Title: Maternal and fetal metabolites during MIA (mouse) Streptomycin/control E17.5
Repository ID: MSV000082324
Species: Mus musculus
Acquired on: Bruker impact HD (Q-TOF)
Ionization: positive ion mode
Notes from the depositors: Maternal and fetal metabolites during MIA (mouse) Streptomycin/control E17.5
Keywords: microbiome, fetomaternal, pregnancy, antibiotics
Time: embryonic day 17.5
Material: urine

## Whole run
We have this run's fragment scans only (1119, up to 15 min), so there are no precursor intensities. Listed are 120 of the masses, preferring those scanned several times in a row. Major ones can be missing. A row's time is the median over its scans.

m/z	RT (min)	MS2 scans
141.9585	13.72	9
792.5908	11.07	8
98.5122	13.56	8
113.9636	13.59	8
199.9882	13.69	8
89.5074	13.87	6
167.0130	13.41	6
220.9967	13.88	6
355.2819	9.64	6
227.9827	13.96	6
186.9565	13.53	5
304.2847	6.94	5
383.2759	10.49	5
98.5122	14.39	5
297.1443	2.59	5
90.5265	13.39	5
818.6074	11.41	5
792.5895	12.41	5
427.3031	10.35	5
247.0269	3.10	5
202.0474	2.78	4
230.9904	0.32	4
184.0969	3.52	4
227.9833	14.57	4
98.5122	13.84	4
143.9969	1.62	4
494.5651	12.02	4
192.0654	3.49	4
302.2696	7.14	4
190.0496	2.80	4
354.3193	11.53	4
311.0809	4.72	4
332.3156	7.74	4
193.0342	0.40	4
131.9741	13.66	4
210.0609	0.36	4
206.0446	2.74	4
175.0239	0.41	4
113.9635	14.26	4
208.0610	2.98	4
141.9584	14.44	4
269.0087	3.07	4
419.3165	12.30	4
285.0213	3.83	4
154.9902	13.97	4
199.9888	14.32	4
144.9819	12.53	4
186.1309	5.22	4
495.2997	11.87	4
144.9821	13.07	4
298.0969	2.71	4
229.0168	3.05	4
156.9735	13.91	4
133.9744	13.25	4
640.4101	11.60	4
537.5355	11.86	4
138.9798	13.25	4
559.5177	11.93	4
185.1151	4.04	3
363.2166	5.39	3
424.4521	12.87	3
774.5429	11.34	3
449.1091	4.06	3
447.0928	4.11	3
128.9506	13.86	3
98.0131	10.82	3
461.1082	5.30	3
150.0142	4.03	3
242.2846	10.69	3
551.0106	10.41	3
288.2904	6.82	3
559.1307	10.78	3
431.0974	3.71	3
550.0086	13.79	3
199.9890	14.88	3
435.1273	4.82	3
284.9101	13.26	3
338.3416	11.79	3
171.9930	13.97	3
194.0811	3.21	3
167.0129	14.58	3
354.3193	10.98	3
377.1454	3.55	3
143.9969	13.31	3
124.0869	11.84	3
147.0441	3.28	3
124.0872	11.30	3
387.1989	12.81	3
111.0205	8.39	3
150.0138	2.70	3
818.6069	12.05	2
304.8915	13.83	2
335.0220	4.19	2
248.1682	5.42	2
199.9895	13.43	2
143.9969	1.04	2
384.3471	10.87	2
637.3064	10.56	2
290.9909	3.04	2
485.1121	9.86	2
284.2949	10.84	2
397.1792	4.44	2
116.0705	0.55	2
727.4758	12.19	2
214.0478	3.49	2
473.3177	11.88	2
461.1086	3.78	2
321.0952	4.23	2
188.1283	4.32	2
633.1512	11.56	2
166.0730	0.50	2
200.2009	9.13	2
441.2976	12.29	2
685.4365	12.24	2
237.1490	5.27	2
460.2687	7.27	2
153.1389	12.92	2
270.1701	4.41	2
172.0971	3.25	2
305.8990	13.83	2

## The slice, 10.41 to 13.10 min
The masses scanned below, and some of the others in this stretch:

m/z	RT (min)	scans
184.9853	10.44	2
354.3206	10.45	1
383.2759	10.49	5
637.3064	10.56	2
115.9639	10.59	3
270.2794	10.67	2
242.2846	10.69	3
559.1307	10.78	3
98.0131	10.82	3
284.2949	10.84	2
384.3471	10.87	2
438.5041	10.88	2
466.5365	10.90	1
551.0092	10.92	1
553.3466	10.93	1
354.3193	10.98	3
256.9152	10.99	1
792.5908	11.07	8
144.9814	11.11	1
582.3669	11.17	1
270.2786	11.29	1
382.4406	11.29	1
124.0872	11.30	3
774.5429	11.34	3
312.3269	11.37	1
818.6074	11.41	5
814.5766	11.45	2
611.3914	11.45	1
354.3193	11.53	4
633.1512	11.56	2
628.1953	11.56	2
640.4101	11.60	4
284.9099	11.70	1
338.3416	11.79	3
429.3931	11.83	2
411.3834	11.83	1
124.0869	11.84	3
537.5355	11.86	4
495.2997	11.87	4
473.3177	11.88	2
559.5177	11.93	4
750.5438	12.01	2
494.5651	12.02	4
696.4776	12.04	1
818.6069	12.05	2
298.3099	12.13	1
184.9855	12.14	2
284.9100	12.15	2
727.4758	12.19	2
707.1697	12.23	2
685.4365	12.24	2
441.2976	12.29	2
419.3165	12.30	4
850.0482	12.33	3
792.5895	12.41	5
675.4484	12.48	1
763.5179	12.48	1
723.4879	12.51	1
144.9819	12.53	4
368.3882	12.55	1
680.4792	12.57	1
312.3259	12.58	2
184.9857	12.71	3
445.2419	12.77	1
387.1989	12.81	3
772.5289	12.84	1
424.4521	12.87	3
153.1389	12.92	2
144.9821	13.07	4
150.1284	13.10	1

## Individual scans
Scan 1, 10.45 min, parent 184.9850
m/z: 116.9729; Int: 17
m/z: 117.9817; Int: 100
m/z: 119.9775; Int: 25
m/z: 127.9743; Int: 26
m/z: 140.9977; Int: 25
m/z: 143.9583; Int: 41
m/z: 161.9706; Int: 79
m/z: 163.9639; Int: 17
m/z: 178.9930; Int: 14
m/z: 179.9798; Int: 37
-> Likely inorganic or metal-containing ion. Confidence 0.80.

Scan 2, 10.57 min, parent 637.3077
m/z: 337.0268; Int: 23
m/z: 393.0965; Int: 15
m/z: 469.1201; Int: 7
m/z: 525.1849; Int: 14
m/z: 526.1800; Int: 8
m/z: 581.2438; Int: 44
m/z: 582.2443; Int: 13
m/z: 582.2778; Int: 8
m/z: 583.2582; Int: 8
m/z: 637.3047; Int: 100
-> Precursor loses C4H8 to 581.2438. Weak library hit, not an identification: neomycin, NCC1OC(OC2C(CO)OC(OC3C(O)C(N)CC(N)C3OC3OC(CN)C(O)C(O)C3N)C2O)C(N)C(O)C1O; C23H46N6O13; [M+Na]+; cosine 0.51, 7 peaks.

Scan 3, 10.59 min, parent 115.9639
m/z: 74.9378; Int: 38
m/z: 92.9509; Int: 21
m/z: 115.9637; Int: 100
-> Likely inorganic or metal-containing ion. A better scan would help confirm this. Confidence 0.78.

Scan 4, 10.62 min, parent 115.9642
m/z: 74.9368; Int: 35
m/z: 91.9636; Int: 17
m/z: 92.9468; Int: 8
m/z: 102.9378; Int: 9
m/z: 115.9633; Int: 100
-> Likely inorganic or metal-containing ion. A better scan would help confirm this. Confidence 0.78.

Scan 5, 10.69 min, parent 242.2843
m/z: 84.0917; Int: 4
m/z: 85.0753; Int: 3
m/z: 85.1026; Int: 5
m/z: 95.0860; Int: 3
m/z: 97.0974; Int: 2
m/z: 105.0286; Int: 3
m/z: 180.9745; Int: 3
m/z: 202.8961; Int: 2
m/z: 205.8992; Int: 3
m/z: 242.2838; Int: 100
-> The ion is C16H36N+.

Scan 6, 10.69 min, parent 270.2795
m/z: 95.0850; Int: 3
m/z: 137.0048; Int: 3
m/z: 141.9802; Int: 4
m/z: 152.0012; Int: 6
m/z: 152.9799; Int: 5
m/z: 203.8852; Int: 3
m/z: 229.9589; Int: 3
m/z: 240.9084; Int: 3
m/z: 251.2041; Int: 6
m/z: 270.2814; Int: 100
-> Best ion formula, uncertain: C17H36NO+. A better scan would help confirm this.

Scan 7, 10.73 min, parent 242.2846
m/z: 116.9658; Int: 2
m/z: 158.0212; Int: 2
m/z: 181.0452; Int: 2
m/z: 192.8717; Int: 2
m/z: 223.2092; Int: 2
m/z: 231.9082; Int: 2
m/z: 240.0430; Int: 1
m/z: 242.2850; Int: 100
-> The ion is C16H36N+.

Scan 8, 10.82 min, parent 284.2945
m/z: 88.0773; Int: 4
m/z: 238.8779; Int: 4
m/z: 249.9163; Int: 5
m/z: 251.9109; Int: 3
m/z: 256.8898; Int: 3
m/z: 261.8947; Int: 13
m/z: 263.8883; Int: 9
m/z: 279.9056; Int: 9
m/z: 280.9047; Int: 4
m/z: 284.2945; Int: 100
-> Best ion formula, uncertain: C18H38NO+.

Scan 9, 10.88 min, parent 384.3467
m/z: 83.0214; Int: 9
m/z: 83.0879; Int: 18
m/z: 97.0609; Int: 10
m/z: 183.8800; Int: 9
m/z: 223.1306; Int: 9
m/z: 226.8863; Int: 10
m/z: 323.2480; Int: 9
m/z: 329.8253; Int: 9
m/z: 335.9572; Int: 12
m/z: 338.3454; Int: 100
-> The ion is C23H46NO3+.

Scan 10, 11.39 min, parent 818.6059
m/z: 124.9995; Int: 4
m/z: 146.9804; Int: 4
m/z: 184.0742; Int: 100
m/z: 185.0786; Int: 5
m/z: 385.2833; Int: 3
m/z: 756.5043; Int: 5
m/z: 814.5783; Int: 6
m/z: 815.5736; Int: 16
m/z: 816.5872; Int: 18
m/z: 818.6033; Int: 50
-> Ion C48H85NO7P+, likely [M+H]+ of C48H84NO7P; structure open. Confidence 0.74. Likely class: Glycerophospholipids.
Assigned peaks:
  m/z 184.0742 C5H15NO4P+
  m/z 818.6033 C48H85NO7P+ precursor

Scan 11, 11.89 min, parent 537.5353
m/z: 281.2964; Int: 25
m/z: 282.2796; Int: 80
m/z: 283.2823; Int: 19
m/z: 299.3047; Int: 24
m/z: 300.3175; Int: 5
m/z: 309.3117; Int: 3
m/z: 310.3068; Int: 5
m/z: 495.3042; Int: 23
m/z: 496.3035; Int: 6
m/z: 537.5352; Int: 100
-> Tentatively N-[2-(hexadecanoylamino)ethyl]hexadecanamide, CCCCCCCCCCCCCCCC(=O)NCCNC(=O)CCCCCCCCCCCCCCC or a related isomer (C34H68N2O2, [M+H]+). Confidence 0.68. Likely class: Fatty Acyls.
Assigned peaks:
  m/z 281.2964 C18H37N2+
  m/z 282.2796 C18H36NO+
  m/z 299.3047 C18H39N2O+
  m/z 537.5352 C34H69N2O2+ precursor

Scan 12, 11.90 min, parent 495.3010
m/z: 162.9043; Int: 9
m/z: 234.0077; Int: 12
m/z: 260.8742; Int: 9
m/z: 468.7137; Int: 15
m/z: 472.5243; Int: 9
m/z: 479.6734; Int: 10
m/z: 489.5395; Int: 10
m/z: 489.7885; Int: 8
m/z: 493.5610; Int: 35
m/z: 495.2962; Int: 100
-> The ion is C29H45NaO3P+. Another ion of the same compound would help confirm this.

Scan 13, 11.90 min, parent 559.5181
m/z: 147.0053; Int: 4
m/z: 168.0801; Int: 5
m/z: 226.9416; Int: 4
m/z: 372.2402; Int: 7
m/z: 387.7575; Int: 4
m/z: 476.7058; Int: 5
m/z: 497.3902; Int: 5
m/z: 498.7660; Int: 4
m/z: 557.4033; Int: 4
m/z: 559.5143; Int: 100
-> Comes out with scan 11, and the two masses fit one molecule, C34H68N2O2, as [M+H]+ there and [M+Na]+ here. That would make the ion C34H68N2NaO2+.

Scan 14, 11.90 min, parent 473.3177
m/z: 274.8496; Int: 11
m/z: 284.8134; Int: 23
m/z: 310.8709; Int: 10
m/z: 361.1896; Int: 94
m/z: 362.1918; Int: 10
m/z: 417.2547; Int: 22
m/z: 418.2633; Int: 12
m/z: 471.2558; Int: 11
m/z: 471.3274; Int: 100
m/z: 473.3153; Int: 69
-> The ion is C29H46O3P+. A better scan would help confirm this.

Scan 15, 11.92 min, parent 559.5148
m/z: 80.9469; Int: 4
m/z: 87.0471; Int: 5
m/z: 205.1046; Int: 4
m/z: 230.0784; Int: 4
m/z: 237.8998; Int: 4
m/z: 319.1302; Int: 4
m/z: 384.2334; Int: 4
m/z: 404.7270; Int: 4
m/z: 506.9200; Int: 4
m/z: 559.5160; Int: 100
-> Comes out with scan 11, and the two masses fit one molecule, C34H68N2O2, as [M+H]+ there and [M+Na]+ here. That would make the ion C34H68N2NaO2+.

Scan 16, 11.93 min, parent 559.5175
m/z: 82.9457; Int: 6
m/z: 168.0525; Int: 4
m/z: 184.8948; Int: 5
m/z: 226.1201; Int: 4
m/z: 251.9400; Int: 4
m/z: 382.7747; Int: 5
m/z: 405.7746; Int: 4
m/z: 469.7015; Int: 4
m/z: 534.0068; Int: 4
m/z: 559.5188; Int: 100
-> Comes out with scan 11, and the two masses fit one molecule, C34H68N2O2, as [M+H]+ there and [M+Na]+ here. So this ion is probably C34H68N2NaO2+.

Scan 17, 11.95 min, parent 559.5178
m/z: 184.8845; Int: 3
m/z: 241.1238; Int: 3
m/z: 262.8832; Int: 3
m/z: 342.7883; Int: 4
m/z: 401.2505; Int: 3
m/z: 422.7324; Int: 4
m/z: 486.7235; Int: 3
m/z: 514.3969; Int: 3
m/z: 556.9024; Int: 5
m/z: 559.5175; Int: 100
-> Comes out with scan 11, and the two masses fit one molecule, C34H68N2O2, as [M+H]+ there and [M+Na]+ here. So this ion is probably C34H68N2NaO2+.

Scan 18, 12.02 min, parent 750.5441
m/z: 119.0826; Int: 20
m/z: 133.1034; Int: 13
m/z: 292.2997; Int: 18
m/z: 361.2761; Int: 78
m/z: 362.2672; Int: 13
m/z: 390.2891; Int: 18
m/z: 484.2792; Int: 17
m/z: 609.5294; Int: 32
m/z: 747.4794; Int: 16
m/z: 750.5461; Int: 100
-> Ion C43H77NO7P+, likely [M+H]+ of C43H76NO7P; structure open. Confidence 0.98.
Assigned peaks:
  m/z 292.2997 C20H38N+
  m/z 361.2761 C23H37O3+
  m/z 609.5294 C41H69O3+
  m/z 750.5461 C43H77NO7P+ precursor

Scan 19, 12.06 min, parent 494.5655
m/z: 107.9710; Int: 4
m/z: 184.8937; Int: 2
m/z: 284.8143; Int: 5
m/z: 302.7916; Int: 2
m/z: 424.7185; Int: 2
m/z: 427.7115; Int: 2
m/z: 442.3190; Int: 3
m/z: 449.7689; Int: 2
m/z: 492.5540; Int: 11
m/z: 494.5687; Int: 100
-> Best ion formula, uncertain: C34H72N+.

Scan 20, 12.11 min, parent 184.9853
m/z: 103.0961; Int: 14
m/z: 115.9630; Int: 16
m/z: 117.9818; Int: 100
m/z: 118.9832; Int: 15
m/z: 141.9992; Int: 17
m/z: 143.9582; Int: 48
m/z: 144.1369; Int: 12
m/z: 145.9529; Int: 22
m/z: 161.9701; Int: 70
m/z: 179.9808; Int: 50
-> Likely inorganic or metal-containing ion. Confidence 0.80.

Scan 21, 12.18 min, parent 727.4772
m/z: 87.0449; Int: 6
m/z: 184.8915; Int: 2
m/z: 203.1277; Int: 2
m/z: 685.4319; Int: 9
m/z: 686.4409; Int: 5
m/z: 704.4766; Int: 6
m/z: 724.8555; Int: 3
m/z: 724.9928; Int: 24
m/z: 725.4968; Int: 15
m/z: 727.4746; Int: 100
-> Precursor loses C3H6 to 685.4319.

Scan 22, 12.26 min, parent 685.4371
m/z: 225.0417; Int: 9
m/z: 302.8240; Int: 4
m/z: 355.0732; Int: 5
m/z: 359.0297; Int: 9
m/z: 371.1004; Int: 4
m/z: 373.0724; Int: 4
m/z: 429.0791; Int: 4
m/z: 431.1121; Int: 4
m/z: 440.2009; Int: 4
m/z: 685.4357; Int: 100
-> Best ion formula, uncertain: C42H63NaO4P+. Another ion of the same compound would help confirm this.

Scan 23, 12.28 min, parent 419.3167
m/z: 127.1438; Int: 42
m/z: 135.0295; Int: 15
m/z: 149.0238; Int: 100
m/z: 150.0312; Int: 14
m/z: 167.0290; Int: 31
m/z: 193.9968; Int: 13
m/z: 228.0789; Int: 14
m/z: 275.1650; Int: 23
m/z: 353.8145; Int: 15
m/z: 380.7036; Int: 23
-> Ion C26H43O4+, likely [M+H]+ of C26H42O4; structure open. Some main peaks are unassigned, so the spectrum may be mixed.

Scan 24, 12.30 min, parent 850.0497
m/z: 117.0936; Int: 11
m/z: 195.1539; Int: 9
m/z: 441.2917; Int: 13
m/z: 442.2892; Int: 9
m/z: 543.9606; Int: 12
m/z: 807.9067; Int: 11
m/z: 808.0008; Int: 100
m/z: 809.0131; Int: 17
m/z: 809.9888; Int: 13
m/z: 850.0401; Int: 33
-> Precursor loses C3H6 to 808.0008.

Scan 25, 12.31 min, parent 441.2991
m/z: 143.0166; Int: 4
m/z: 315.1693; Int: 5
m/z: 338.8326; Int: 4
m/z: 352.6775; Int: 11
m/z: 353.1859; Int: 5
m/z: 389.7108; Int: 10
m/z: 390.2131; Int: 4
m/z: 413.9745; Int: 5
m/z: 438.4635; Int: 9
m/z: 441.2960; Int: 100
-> Comes out with scan 23, and together they fit one molecule, C26H42O4, as [M+H]+ there and [M+Na]+ here. So this ion is probably C26H42NaO4+.

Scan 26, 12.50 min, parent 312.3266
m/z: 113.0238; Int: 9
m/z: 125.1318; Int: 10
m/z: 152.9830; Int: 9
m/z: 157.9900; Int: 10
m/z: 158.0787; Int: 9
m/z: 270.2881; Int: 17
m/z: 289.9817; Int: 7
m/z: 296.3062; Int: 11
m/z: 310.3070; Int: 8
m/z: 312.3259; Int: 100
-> Best ion formula, uncertain: C20H42NO+.

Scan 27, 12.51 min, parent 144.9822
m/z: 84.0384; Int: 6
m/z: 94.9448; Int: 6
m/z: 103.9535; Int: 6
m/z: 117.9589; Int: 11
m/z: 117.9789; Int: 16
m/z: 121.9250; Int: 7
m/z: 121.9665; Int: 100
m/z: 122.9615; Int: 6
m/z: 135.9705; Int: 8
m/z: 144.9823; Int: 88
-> Likely inorganic or metal-containing ion. A better scan would help confirm this. Confidence 0.72.

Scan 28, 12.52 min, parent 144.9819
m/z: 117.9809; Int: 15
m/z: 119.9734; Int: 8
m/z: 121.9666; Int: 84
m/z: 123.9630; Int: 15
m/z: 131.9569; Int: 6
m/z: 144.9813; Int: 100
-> Likely inorganic or metal-containing ion. Confidence 0.80.

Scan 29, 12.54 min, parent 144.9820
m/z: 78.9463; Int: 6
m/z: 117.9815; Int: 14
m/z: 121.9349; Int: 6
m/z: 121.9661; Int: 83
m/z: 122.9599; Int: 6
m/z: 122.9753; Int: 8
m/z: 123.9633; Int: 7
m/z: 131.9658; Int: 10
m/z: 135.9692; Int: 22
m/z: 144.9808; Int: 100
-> Likely inorganic or metal-containing ion. Confidence 0.80.

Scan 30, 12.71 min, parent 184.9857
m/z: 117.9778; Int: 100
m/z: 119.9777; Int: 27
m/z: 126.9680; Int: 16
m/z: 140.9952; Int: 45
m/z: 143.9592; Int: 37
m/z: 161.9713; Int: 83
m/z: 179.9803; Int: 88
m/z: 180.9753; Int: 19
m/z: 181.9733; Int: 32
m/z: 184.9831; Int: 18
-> Likely inorganic or metal-containing ion. Confidence 0.80.

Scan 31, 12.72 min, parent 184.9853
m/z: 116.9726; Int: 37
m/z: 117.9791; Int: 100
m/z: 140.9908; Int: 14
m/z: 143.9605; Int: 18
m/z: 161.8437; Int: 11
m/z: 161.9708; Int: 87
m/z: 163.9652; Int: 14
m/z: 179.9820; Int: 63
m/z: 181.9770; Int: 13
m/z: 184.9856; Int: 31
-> Likely inorganic or metal-containing ion. Confidence 0.80.

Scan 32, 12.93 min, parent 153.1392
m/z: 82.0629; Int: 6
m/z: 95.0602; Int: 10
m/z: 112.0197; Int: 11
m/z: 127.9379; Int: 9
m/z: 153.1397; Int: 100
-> Best ion formula, uncertain: C9H17N2+.

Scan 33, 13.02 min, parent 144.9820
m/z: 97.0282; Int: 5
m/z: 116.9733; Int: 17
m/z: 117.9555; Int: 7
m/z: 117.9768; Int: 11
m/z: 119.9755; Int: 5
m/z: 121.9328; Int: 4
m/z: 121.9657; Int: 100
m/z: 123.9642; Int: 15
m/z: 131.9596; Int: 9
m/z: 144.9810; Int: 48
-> Likely inorganic or metal-containing ion. Confidence 0.80.

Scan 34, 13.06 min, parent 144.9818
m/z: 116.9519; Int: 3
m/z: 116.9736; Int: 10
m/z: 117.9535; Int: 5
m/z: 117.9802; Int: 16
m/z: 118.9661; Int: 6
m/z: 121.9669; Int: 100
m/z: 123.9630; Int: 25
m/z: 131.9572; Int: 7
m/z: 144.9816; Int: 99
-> Likely inorganic or metal-containing ion. Confidence 0.80.

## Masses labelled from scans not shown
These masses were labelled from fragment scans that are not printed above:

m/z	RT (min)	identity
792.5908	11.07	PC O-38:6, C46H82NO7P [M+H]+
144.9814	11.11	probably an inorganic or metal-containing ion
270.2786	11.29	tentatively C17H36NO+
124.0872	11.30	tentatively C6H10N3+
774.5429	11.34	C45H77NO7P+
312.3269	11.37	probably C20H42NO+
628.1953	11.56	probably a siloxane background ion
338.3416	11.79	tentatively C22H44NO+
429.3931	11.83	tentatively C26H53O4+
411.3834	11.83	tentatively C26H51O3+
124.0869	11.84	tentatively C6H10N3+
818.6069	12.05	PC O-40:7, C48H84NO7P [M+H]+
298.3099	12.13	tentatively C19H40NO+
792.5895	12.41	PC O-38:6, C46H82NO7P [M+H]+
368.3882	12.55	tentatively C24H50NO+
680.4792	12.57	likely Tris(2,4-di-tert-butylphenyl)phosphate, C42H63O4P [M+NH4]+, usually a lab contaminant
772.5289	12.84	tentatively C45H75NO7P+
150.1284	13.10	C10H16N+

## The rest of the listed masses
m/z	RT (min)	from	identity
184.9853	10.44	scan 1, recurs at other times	probably an inorganic or metal-containing ion (perhaps background, or a peak's tail)
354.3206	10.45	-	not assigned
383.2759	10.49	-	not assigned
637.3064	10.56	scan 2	not assigned
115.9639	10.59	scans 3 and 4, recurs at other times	probably an inorganic or metal-containing ion (perhaps background, or a peak's tail)
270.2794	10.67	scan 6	tentatively C17H36NO+
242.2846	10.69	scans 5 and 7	probably C16H36N+
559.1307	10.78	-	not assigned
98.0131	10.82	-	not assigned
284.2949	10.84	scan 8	tentatively C18H38NO+
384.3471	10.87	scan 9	probably C23H46NO3+
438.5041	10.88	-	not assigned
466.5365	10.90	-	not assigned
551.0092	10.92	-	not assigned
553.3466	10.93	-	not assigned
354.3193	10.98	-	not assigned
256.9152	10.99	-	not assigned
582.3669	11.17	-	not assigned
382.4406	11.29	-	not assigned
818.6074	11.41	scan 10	probably C48H84NO7P [M+H]+
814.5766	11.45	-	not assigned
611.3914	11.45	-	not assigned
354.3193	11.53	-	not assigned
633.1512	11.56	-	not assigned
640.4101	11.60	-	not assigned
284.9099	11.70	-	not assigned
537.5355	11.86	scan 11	tentatively N-[2-(hexadecanoylamino)ethyl]hexadecanamide or an isomer, C34H68N2O2 [M+H]+, usually a lab contaminant
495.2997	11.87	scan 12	probably C29H45NaO3P+
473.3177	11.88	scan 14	probably C29H46O3P+
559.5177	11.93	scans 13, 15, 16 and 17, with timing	probably [M+Na]+ of the molecule that gives 537.5355 (tentatively N-[2-(hexadecanoylamino)ethyl]hexadecanamide or an isomer), usually a lab contaminant
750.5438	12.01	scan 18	probably C43H76NO7P [M+H]+
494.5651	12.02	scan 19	tentatively C34H72N+
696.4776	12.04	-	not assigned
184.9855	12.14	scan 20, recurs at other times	probably an inorganic or metal-containing ion (perhaps background, or a peak's tail)
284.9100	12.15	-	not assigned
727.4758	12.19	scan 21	not assigned
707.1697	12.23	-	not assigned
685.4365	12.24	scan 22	tentatively C42H63NaO4P+
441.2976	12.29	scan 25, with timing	probably [M+Na]+ of the molecule that gives 419.3165 (C26H42O4)
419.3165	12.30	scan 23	probably C26H42O4 [M+H]+ (the spectrum may be mixed)
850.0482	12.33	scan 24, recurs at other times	not assigned (perhaps background, or a peak's tail)
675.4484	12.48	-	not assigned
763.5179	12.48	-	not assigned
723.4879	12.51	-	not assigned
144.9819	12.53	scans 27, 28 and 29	probably an inorganic or metal-containing ion
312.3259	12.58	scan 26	tentatively C20H42NO+
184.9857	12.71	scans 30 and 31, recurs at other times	probably an inorganic or metal-containing ion (perhaps background, or a peak's tail)
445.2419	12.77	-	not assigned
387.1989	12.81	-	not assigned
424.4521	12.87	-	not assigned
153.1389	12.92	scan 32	tentatively C9H17N2+
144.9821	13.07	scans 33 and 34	probably an inorganic or metal-containing ion

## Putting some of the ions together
- At 11.86 min, 2 masses probably come from one molecule, tentatively N-[2-(hexadecanoylamino)ethyl]hexadecanamide or an isomer (C34H68N2O2), usually a lab contaminant: 537.5355 [M+H]+ and 559.5177 [M+Na]+.
- At 12.30 min, 2 masses probably come from one molecule, C26H42O4: 419.3165 [M+H]+ and 441.2976 [M+Na]+.